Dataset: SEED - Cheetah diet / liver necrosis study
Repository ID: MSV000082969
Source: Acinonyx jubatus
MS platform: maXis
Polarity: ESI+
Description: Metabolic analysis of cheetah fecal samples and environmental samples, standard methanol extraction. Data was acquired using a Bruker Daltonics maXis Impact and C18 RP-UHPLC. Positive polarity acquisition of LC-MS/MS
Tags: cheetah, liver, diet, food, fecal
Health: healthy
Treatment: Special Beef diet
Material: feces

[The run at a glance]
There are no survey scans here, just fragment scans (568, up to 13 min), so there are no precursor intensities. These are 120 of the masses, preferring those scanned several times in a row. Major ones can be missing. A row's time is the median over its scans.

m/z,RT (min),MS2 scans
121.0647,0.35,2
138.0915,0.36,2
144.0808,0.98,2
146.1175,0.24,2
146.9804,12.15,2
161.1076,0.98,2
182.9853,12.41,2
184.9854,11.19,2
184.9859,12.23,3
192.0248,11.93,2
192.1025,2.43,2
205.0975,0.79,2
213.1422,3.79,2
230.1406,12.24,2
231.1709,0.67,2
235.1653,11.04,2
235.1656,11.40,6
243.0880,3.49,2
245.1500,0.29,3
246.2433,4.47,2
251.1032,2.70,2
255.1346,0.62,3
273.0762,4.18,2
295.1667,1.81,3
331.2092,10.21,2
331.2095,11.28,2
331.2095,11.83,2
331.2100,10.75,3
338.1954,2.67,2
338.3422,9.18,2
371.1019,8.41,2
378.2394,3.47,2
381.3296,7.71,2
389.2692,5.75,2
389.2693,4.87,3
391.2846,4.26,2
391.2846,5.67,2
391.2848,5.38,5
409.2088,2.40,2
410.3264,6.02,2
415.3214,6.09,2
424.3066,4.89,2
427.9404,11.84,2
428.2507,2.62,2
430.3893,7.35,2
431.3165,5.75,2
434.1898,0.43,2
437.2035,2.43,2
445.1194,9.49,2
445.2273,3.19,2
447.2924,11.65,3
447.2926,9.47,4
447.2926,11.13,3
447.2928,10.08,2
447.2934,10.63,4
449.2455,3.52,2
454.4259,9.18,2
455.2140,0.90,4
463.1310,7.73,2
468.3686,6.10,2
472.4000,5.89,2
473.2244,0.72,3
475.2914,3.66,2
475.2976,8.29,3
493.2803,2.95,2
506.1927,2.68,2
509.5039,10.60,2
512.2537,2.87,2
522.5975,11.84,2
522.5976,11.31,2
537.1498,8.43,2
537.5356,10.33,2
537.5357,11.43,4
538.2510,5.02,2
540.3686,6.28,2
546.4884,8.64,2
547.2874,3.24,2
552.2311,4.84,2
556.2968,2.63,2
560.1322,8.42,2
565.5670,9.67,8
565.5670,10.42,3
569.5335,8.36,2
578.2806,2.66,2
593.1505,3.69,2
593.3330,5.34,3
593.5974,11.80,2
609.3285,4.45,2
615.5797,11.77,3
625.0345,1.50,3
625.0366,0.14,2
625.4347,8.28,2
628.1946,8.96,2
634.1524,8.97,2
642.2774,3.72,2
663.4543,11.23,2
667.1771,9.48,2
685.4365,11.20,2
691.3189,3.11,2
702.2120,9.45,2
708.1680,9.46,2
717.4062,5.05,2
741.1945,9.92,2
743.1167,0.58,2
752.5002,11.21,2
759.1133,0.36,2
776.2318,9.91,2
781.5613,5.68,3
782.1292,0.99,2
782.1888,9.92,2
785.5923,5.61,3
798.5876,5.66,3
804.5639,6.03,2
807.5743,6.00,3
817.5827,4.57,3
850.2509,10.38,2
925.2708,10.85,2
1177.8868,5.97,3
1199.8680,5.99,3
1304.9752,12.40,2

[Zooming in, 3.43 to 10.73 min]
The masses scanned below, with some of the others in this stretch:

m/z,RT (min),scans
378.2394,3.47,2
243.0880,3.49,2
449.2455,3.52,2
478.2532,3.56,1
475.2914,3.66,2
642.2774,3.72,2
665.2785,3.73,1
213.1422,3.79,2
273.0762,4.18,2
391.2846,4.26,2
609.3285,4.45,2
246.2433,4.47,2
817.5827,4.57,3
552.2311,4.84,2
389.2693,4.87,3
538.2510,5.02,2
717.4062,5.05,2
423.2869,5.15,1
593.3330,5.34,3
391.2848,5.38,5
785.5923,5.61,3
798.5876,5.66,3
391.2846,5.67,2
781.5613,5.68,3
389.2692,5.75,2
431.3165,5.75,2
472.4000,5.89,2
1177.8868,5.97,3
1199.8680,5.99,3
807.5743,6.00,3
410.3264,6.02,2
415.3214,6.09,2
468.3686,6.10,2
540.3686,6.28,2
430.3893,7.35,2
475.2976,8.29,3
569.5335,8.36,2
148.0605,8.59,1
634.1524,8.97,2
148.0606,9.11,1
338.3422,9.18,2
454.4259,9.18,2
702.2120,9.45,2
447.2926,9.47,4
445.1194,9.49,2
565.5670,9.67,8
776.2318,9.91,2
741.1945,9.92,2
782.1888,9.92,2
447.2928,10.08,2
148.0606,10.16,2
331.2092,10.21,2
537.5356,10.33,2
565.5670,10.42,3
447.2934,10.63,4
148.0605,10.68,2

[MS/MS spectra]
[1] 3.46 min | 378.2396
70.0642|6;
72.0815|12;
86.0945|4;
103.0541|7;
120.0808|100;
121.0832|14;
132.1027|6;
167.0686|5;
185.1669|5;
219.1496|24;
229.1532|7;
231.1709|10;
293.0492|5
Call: Ion C20H32N3O4+, likely [M+H]+ of C20H31N3O4; structure open. Estimated probability 0.98.
Assigned peaks:
- 231.1709: C11H23N2O3+ loss of C9H9NO
- 219.1496: C13H19N2O+ loss of C7H13NO3
- 132.1027: C6H14NO2+
- 120.0808: C8H10N+
- 103.0541: C8H7+
- 72.0815: C4H10N+
Ranked candidates for C20H31N3O4 [M+H]+:
- 0.05 Phe-Val-Ile, CCC(C)C(NC(=O)C(NC(=O)C(N)Cc1ccccc1)C(C)C)C(=O)O
- 0.05 Phe-Leu-Val, CC(C)CC(NC(=O)C(N)Cc1ccccc1)C(=O)NC(C(=O)O)C(C)C
- 0.04 Phe-Ile-Val, CCC(C)C(NC(=O)C(N)Cc1ccccc1)C(=O)NC(C(=O)O)C(C)C
- 0.86 not listed

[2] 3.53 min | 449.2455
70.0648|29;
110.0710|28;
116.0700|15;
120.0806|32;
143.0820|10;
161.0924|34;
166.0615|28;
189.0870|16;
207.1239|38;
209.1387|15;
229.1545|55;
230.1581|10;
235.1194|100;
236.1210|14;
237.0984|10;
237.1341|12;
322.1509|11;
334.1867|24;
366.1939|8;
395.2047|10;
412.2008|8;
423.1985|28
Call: Reads as magnesium adduct ion (MgC17H37N4O8+). Estimated probability 0.81.

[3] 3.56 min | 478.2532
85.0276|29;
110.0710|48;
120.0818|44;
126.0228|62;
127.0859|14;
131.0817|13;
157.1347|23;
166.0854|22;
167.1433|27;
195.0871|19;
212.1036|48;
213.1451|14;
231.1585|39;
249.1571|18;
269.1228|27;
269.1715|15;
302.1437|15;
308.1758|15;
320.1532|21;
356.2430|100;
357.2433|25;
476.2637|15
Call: Best ion formula, uncertain: C22H37N3NaO7+. This ion alone may not settle the call. Estimated probability 0.72.
Assigned peaks:
- 356.2430: C19H34NO5+ loss of C3H3N2NaO2
- 308.1758: C19H22N3O+
- 249.1571: C12H22N2NaO2+
- 231.1585: C12H23O4+
- 212.1036: C9H14N3O3+
- 195.0871: C7H15O6+
- 167.1433: C11H19O+
- 166.0854: C9H12NO2+
- 131.0817: C5H11N2O2+
- 127.0859: C6H11N2O+
- 120.0818: C8H10N+
- 110.0710: C5H8N3+
- 85.0276: C4H5O2+

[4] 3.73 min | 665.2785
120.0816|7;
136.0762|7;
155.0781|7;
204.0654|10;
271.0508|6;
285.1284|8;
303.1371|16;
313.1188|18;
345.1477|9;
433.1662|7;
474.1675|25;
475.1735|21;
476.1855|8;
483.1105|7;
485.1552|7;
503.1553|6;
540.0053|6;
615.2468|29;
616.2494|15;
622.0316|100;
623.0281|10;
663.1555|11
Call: Best ion formula, uncertain: C34H41N4O10+.

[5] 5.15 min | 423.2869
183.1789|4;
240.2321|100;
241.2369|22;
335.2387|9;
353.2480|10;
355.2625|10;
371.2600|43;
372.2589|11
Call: [M+H]+ of C20H42N2O5S; a weak lead is CCCCCCCCCCCC(=O)NCCC[N+](C)(C)CC(O)CS(=O)(=O)[O-] or something close to it. Estimated probability 0.56.
Assigned peaks:
- 353.2480: C16H37N2O4S+ loss of C4H6O
- 240.2321: C15H30NO+ loss of C5H13NO4S

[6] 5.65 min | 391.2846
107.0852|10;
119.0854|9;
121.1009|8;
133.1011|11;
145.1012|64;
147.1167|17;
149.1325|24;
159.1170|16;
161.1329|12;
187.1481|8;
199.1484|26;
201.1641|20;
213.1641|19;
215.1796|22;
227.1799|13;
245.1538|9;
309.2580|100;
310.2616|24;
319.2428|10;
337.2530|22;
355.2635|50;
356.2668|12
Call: Level 2: 12-Ketolithocholic acid | C24H38O4 | [M+H]+ | CC(CCC(=O)O)C1CCC2C3CCC4CC(O)CCC4(C)C3CC(=O)C12C.
Assigned peaks:
- 355.2635: C24H35O2+ loss of 2 H2O
- 337.2530: C24H33O+ loss of 3 H2O
- 319.2428: C24H31+
- 309.2580: C23H33+
- 245.1538: C16H21O2+ loss of C8H18O2
- 227.1799: C17H23+ loss of C7H16O4
- 215.1796: C16H23+ loss of C8H16O4
- 213.1641: C16H21+ loss of C8H18O4
- 201.1641: C15H21+ loss of C9H18O4
- 199.1484: C15H19+ loss of C9H20O4
- 187.1481: C14H19+
- 161.1329: C12H17+
- 159.1170: C12H15+
- 149.1325: C11H17+
- 147.1167: C11H15+
- 145.1012: C11H13+
- 133.1011: C10H13+
- 121.1009: C9H13+
- 119.0854: C9H11+
- 107.0852: C8H11+

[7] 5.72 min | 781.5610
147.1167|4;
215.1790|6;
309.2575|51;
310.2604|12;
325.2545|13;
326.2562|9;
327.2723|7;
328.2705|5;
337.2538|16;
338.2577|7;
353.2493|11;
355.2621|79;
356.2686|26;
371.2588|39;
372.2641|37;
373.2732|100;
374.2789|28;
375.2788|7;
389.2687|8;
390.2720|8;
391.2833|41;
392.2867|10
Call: Comes out with scan 6, and the two masses fit one molecule, C24H38O4, as [M+H]+ there and [2M+H]+ here. That would make the ion C48H77O8+.
Assigned peaks:
- 391.2833: C24H39O4+
- 389.2687: C24H37O4+
- 373.2732: C24H37O3+
- 371.2588: C24H35O3+
- 355.2621: C24H35O2+
- 337.2538: C24H33O+
- 309.2575: C23H33+
- 215.1790: C16H23+
- 147.1167: C11H15+

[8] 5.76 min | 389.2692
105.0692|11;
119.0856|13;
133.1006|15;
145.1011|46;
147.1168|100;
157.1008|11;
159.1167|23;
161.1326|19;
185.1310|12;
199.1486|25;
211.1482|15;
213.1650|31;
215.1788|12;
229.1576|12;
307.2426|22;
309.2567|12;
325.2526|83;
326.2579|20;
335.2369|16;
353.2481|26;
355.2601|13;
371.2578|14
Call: Ion formula C24H37O4+; adduct and structure open. Estimated probability 1.00. Class: Steroids and steroid derivatives.
Assigned peaks:
- 371.2578: C24H35O3+ loss of H2O
- 353.2481: C24H33O2+ loss of 2 H2O
- 335.2369: C24H31O+ loss of 3 H2O
- 325.2526: C23H33O+ loss of CH2O2 + H2O
- 309.2567: C23H33+ loss of CH4O4
- 307.2426: C23H31+
- 215.1788: C16H23+ loss of C8H14O4
- 211.1482: C16H19+ loss of C8H18O4
- 199.1486: C15H19+ loss of C9H18O4
- 161.1326: C12H17+
- 159.1167: C12H15+
- 157.1008: C12H13+
- 147.1168: C11H15+
- 145.1011: C11H13+
- 133.1006: C10H13+
- 119.0856: C9H11+
- 105.0692: C8H9+

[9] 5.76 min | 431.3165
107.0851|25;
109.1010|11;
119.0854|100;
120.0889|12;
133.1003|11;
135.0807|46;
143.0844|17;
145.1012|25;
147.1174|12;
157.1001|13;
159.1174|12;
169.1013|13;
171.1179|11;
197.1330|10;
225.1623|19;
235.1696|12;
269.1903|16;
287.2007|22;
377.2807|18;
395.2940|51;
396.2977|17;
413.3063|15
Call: Ion formula C27H43O4+; adduct and structure open. Estimated probability 1.00.
Assigned peaks:
- 413.3063: C27H41O3+ loss of H2O
- 395.2940: C27H39O2+ loss of 2 H2O
- 287.2007: C19H27O2+ loss of C8H16O2
- 269.1903: C19H25O+ loss of C8H18O3
- 235.1696: C15H23O2+ loss of C12H20O2
- 197.1330: C15H17+
- 171.1179: C13H15+
- 169.1013: C13H13+
- 159.1174: C12H15+
- 147.1174: C11H15+
- 145.1012: C11H13+
- 135.0807: C9H11O+
- 133.1003: C10H13+
- 119.0854: C9H11+
- 109.1010: C8H13+
- 107.0851: C8H11+

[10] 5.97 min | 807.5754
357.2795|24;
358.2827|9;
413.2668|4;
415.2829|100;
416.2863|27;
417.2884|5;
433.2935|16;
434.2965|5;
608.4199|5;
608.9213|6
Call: Ion formula C48H80NaO8+; adduct and structure open. Estimated probability 1.00.
Assigned peaks:
- 413.2668: C24H38NaO4+
- 357.2795: C24H37O2+

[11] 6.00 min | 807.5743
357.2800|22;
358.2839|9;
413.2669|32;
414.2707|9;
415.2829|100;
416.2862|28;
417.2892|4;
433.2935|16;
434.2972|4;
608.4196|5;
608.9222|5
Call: Ion formula C48H80NaO8+; adduct and structure open. Estimated probability 1.00. Class: Steroids and steroid derivatives.
Assigned peaks:
- 413.2669: C24H38NaO4+
- 357.2800: C24H37O2+

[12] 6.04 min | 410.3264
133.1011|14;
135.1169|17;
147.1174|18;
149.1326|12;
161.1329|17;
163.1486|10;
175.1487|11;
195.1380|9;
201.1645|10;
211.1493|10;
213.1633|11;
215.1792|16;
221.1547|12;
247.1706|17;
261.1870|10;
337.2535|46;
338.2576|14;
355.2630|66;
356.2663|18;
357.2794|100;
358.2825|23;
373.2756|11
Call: [M+NH4]+ of C24H40O4: Deoxycholic acid, CC(CCC(=O)O)C1CCC2C3CCC4CC(O)CCC4(C)C3CC(O)C12C, or an isomer much like it. Estimated probability 0.90.
Assigned peaks:
- 357.2794: C24H37O2+ loss of 2 H2O + NH3
- 221.1547: C14H21O2+ loss of C10H23NO2
- 215.1792: C16H23+
- 213.1633: C16H21+
- 201.1645: C15H21+
- 195.1380: C12H19O2+
- 175.1487: C13H19+
- 163.1486: C12H19+
- 161.1329: C12H17+
- 149.1326: C11H17+
- 147.1174: C11H15+
- 135.1169: C10H15+
- 133.1011: C10H13+
Ranked candidates for C24H40O4 [M+NH4]+:
- 0.15 Deoxycholic acid, CC(CCC(=O)O)C1CCC2C3CCC4CC(O)CCC4(C)C3CC(O)C12C
- 0.11 Hyodeoxycholic acid, CC(CCC(=O)O)C1CCC2C3CC(O)C4CC(O)CCC4(C)C3CCC12C
- 0.07 ChenoDeoxyCholic acid, CC(CCC(=O)O)C1CCC2C3C(O)CC4CC(O)CCC4(C)C3CCC12C
- 0.06 CC1CCC2(C)C(C1)CC(O)C1C3CCC(C(C)CCC(=O)O)C3C(O)CC12
- 0.04 CC(CCC(=O)O)C1CCC2C3CCC4CC(O)CCC4(C)C3C(O)CC12C
- 0.57 not listed

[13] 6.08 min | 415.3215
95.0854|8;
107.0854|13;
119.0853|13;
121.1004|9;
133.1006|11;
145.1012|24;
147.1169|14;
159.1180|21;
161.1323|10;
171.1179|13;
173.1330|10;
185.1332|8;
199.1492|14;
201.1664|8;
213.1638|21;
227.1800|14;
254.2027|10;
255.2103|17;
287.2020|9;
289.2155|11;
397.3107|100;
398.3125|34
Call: Ion formula C27H43O3+; adduct and structure open. Estimated probability 1.00.
Assigned peaks:
- 397.3107: C27H41O2+ loss of H2O
- 289.2155: C19H29O2+ loss of C8H14O
- 287.2020: C19H27O2+ loss of C8H16O
- 255.2103: C19H27+ loss of C8H16O3
- 227.1800: C17H23+ loss of C10H20O3
- 213.1638: C16H21+
- 199.1492: C15H19+
- 185.1332: C14H17+
- 173.1330: C13H17+
- 171.1179: C13H15+
- 161.1323: C12H17+
- 147.1169: C11H15+
- 145.1012: C11H13+
- 133.1006: C10H13+
- 121.1004: C9H13+
- 119.0853: C9H11+
- 107.0854: C8H11+
- 95.0854: C7H11+

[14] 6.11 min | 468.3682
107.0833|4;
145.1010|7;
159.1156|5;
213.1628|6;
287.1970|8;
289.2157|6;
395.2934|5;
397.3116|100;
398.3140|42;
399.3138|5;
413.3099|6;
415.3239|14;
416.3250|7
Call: [M+NH4]+ of C27H46O5; probably trihydroxycholestanoic acid, CC(CCCC(C)C1CCC2C3C(O)CC4CC(O)CCC4(C)C3CC(O)C12C)C(=O)O or a near isomer. This scan alone may not settle the call. Estimated probability 0.76.
Assigned peaks:
- 397.3116: C27H41O2+
- 145.1010: C11H13+
Ranked candidates for C27H46O5 [M+NH4]+:
- 0.10 trihydroxycholestanoic acid, CC(CCCC(C)C1CCC2C3C(O)CC4CC(O)CCC4(C)C3CC(O)C12C)C(=O)O
- 0.06 CCCC1C(O)C2C(CC(O)C3(C)C(C(C)CCC(=O)O)CCC23)C2(C)CCC(O)CC12
- 0.05 1beta,3alpha,7alpha-trihydroxy-5beta-cholestan-26-oic acid, CC(CCCC(C)C1CCC2C3C(O)CC4CC(O)CC(O)C4(C)C3CCC12C)C(=O)O
- 0.04 CC(CCCC(C)C1CC(O)C2C3C(O)CC4CC(O)CCC4(C)C3CCC12C)C(=O)O
- 0.75 not listed

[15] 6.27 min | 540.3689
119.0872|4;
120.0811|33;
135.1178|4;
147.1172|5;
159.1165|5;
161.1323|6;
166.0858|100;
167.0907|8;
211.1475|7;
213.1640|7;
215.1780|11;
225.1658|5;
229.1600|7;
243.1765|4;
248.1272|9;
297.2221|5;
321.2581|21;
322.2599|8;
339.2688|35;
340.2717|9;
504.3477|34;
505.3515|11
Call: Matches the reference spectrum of Phe-DCA. Formula C33H49NO5, ion [M+H]+, structure CC(CCC(=O)NC(Cc1ccccc1)C(=O)O)C1CCC2C3CCC4CC(O)CCC4(C)C3CC(O)C12C. The isomer Phenylalanine conjugated chenodeoxycholic acid (CC(CCC(=O)NC(Cc1ccccc1)C(=O)O)C1CCC2C3C(O)CC4CC(O)CCC4(C)C3CCC12C) fits about as well.
Assigned peaks:
- 504.3477: C33H46NO3+ loss of 2 H2O
- 339.2688: C24H35O+
- 321.2581: C24H33+
- 297.2221: C21H29O+
- 248.1272: C14H18NO3+
- 213.1640: C16H21+
- 211.1475: C16H19+
- 166.0858: C9H12NO2+
- 161.1323: C12H17+
- 159.1165: C12H15+
- 147.1172: C11H15+
- 135.1178: C10H15+
- 120.0811: C8H10N+

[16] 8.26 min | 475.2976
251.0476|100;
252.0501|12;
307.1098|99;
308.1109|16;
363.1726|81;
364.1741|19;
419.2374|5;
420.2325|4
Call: Ion C28H44O4P+, likely [M+H]+ of C28H43O4P; structure open. Estimated probability 0.90. Class: Organic phosphoric acids and derivatives.
Assigned peaks:
- 363.1726: C20H28O4P+ loss of C8H16
- 307.1098: C16H20O4P+ loss of C12H24
- 251.0476: C12H12O4P+

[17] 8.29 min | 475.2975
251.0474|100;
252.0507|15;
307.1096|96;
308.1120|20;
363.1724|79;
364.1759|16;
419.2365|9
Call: Ion C28H44O4P+, likely [M+H]+ of C28H43O4P; structure open. Estimated probability 0.90.
Assigned peaks:
- 419.2365: C24H36O4P+ loss of C4H8
- 363.1724: C20H28O4P+ loss of C8H16
- 307.1096: C16H20O4P+ loss of C12H24
- 251.0474: C12H12O4P+

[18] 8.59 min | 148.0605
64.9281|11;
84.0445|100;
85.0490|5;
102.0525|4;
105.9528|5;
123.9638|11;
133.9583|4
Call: [M+H]+ of C5H9NO4; a weak lead is glutamic acid, NC(CCC(=O)O)C(=O)O or something close to it. Estimated probability 0.69.
Assigned peaks:
- 84.0445: C4H6NO+ loss of CH2O2 + H2O
Ranked candidates for C5H9NO4 [M+H]+:
- 0.46 glutamic acid, NC(CCC(=O)O)C(=O)O
- 0.54 not listed

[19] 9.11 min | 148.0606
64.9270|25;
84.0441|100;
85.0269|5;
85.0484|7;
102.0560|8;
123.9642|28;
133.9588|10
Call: [M+H]+ of C5H9NO4; a weak lead is glutamic acid, NC(CCC(=O)O)C(=O)O or something close to it. Estimated probability 0.69.
Assigned peaks:
- 84.0441: C4H6NO+ loss of CH2O2 + H2O
Ranked candidates for C5H9NO4 [M+H]+:
- 0.46 glutamic acid, NC(CCC(=O)O)C(=O)O
- 0.54 not listed

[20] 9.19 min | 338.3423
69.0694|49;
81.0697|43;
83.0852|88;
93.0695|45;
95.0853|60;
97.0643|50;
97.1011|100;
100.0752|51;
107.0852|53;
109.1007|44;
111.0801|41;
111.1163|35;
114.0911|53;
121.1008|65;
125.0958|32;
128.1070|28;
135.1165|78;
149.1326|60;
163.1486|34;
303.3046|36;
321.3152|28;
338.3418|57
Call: Ion formula C22H44NO+; adduct and structure open. Estimated probability 1.00.
Assigned peaks:
- 338.3418: precursor
- 321.3152: C22H41O+ loss of NH3
- 303.3046: C22H39+ loss of H2O + NH3
- 163.1486: C12H19+
- 149.1326: C11H17+
- 135.1165: C10H15+
- 128.1070: C7H14NO+
- 125.0958: C8H13O+
- 121.1008: C9H13+
- 114.0911: C6H12NO+
- 111.1163: C8H15+
- 111.0801: C7H11O+
- 109.1007: C8H13+
- 107.0852: C8H11+
- 100.0752: C5H10NO+
- 97.1011: C7H13+
- 97.0643: C6H9O+
- 95.0853: C7H11+
- 93.0695: C7H9+
- 83.0852: C6H11+
- 81.0697: C6H9+
- 69.0694: C5H9+

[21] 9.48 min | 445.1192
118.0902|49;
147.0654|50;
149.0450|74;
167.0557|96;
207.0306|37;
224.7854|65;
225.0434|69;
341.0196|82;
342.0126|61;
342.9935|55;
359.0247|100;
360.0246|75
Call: Reads as siloxane background ion. Estimated probability 0.95.

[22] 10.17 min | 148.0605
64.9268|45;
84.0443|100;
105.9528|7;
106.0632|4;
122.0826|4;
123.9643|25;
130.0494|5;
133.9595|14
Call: [M+H]+ of C5H9NO4; a weak lead is glutamic acid, NC(CCC(=O)O)C(=O)O or something close to it. Estimated probability 0.69.
Assigned peaks:
- 130.0494: C5H8NO3+ loss of H2O
- 84.0443: C4H6NO+ loss of CH2O2 + H2O
Ranked candidates for C5H9NO4 [M+H]+:
- 0.46 glutamic acid, NC(CCC(=O)O)C(=O)O
- 0.54 not listed

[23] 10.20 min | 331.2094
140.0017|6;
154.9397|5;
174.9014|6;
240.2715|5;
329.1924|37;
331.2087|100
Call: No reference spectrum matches. Tentative formulas, best first: C21H31OS+ 0.20.

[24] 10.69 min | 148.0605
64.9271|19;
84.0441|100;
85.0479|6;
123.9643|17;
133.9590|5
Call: [M+H]+ of C5H9NO4; a weak lead is glutamic acid, NC(CCC(=O)O)C(=O)O or something close to it. Estimated probability 0.69.
Assigned peaks:
- 84.0441: C4H6NO+ loss of CH2O2 + H2O
Ranked candidates for C5H9NO4 [M+H]+:
- 0.46 glutamic acid, NC(CCC(=O)O)C(=O)O
- 0.54 not listed

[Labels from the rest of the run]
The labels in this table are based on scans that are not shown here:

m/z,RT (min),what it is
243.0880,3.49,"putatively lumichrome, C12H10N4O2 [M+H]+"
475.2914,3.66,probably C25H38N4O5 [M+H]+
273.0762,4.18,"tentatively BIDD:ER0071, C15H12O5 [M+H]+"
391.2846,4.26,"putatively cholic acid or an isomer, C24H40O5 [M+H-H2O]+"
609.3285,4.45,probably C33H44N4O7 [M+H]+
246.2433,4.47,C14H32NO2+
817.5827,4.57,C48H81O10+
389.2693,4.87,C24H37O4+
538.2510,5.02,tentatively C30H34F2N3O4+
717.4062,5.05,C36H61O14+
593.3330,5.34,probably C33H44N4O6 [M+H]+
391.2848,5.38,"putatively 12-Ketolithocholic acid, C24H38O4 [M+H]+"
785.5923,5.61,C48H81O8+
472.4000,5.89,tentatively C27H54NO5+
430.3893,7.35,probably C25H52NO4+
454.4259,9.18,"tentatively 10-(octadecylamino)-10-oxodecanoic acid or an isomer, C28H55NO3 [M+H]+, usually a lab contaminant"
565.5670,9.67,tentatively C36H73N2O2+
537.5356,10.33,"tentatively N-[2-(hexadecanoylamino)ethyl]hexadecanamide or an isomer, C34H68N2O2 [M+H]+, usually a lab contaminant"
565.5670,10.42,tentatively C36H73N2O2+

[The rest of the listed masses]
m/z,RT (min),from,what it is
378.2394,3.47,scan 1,probably C20H31N3O4 [M+H]+
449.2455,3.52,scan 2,probably a magnesium adduct ion
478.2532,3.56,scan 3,tentatively C22H37N3NaO7+
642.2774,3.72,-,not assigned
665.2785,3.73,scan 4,tentatively C34H41N4O10+
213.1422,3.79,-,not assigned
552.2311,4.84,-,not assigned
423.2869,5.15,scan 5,"tentatively CCCCCCCCCCCC(=O)NCCC[N+](C)(C)CC(O)CS(=O)(=O)[O-] or an isomer, C20H42N2O5S [M+H]+, usually a lab contaminant"
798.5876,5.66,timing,probably [2M+NH4]+ of the molecule that gives 391.2846 (putatively 12-Ketolithocholic acid)
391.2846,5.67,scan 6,"putatively 12-Ketolithocholic acid, C24H38O4 [M+H]+"
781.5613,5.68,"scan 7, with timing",probably [2M+H]+ of the molecule that gives 391.2846 (putatively 12-Ketolithocholic acid)
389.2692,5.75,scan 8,C24H37O4+
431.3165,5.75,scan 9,C27H43O4+
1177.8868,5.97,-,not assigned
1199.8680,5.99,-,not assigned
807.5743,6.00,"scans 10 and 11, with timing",probably [2M+Na]+ of the molecule that gives 410.3264 (Deoxycholic acid or an isomer)
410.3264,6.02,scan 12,"Deoxycholic acid or an isomer, C24H40O4 [M+NH4]+"
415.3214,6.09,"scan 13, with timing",probably [M+H-2H2O]+ of the molecule that gives 468.3686 (likely trihydroxycholestanoic acid or an isomer)
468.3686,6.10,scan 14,"likely trihydroxycholestanoic acid or an isomer, C27H46O5 [M+NH4]+"
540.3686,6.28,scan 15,"putatively Phe-DCA or an isomer, C33H49NO5 [M+H]+"
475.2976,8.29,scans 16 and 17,probably C28H43O4P [M+H]+
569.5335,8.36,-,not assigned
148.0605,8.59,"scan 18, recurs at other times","tentatively glutamic acid or an isomer, C5H9NO4 [M+H]+ (perhaps background, or a peak's tail)"
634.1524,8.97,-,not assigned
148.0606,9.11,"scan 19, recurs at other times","tentatively glutamic acid or an isomer, C5H9NO4 [M+H]+ (perhaps background, or a peak's tail)"
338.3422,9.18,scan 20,C22H44NO+
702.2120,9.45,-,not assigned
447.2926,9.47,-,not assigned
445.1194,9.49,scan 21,probably a siloxane background ion
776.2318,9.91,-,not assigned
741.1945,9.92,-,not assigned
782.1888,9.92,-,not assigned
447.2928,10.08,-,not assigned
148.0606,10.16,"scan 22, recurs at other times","tentatively glutamic acid or an isomer, C5H9NO4 [M+H]+ (perhaps background, or a peak's tail)"
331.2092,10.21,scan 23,not assigned
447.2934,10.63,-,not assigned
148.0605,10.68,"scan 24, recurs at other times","tentatively glutamic acid or an isomer, C5H9NO4 [M+H]+ (perhaps background, or a peak's tail)"

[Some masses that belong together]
- At 5.67 min, 3 masses probably come from one molecule, putatively 12-Ketolithocholic acid (C24H38O4): 391.2846 [M+H]+, 781.5613 [2M+H]+ and 798.5876 [2M+NH4]+.
- At 6.02 min, 2 masses probably come from one molecule, Deoxycholic acid or an isomer (C24H40O4): 410.3264 [M+NH4]+ and 807.5743 [2M+Na]+.
- At 6.10 min, 2 masses probably come from one molecule, likely trihydroxycholestanoic acid or an isomer (C27H46O5): 468.3686 [M+NH4]+ and 415.3214 [M+H-2H2O]+.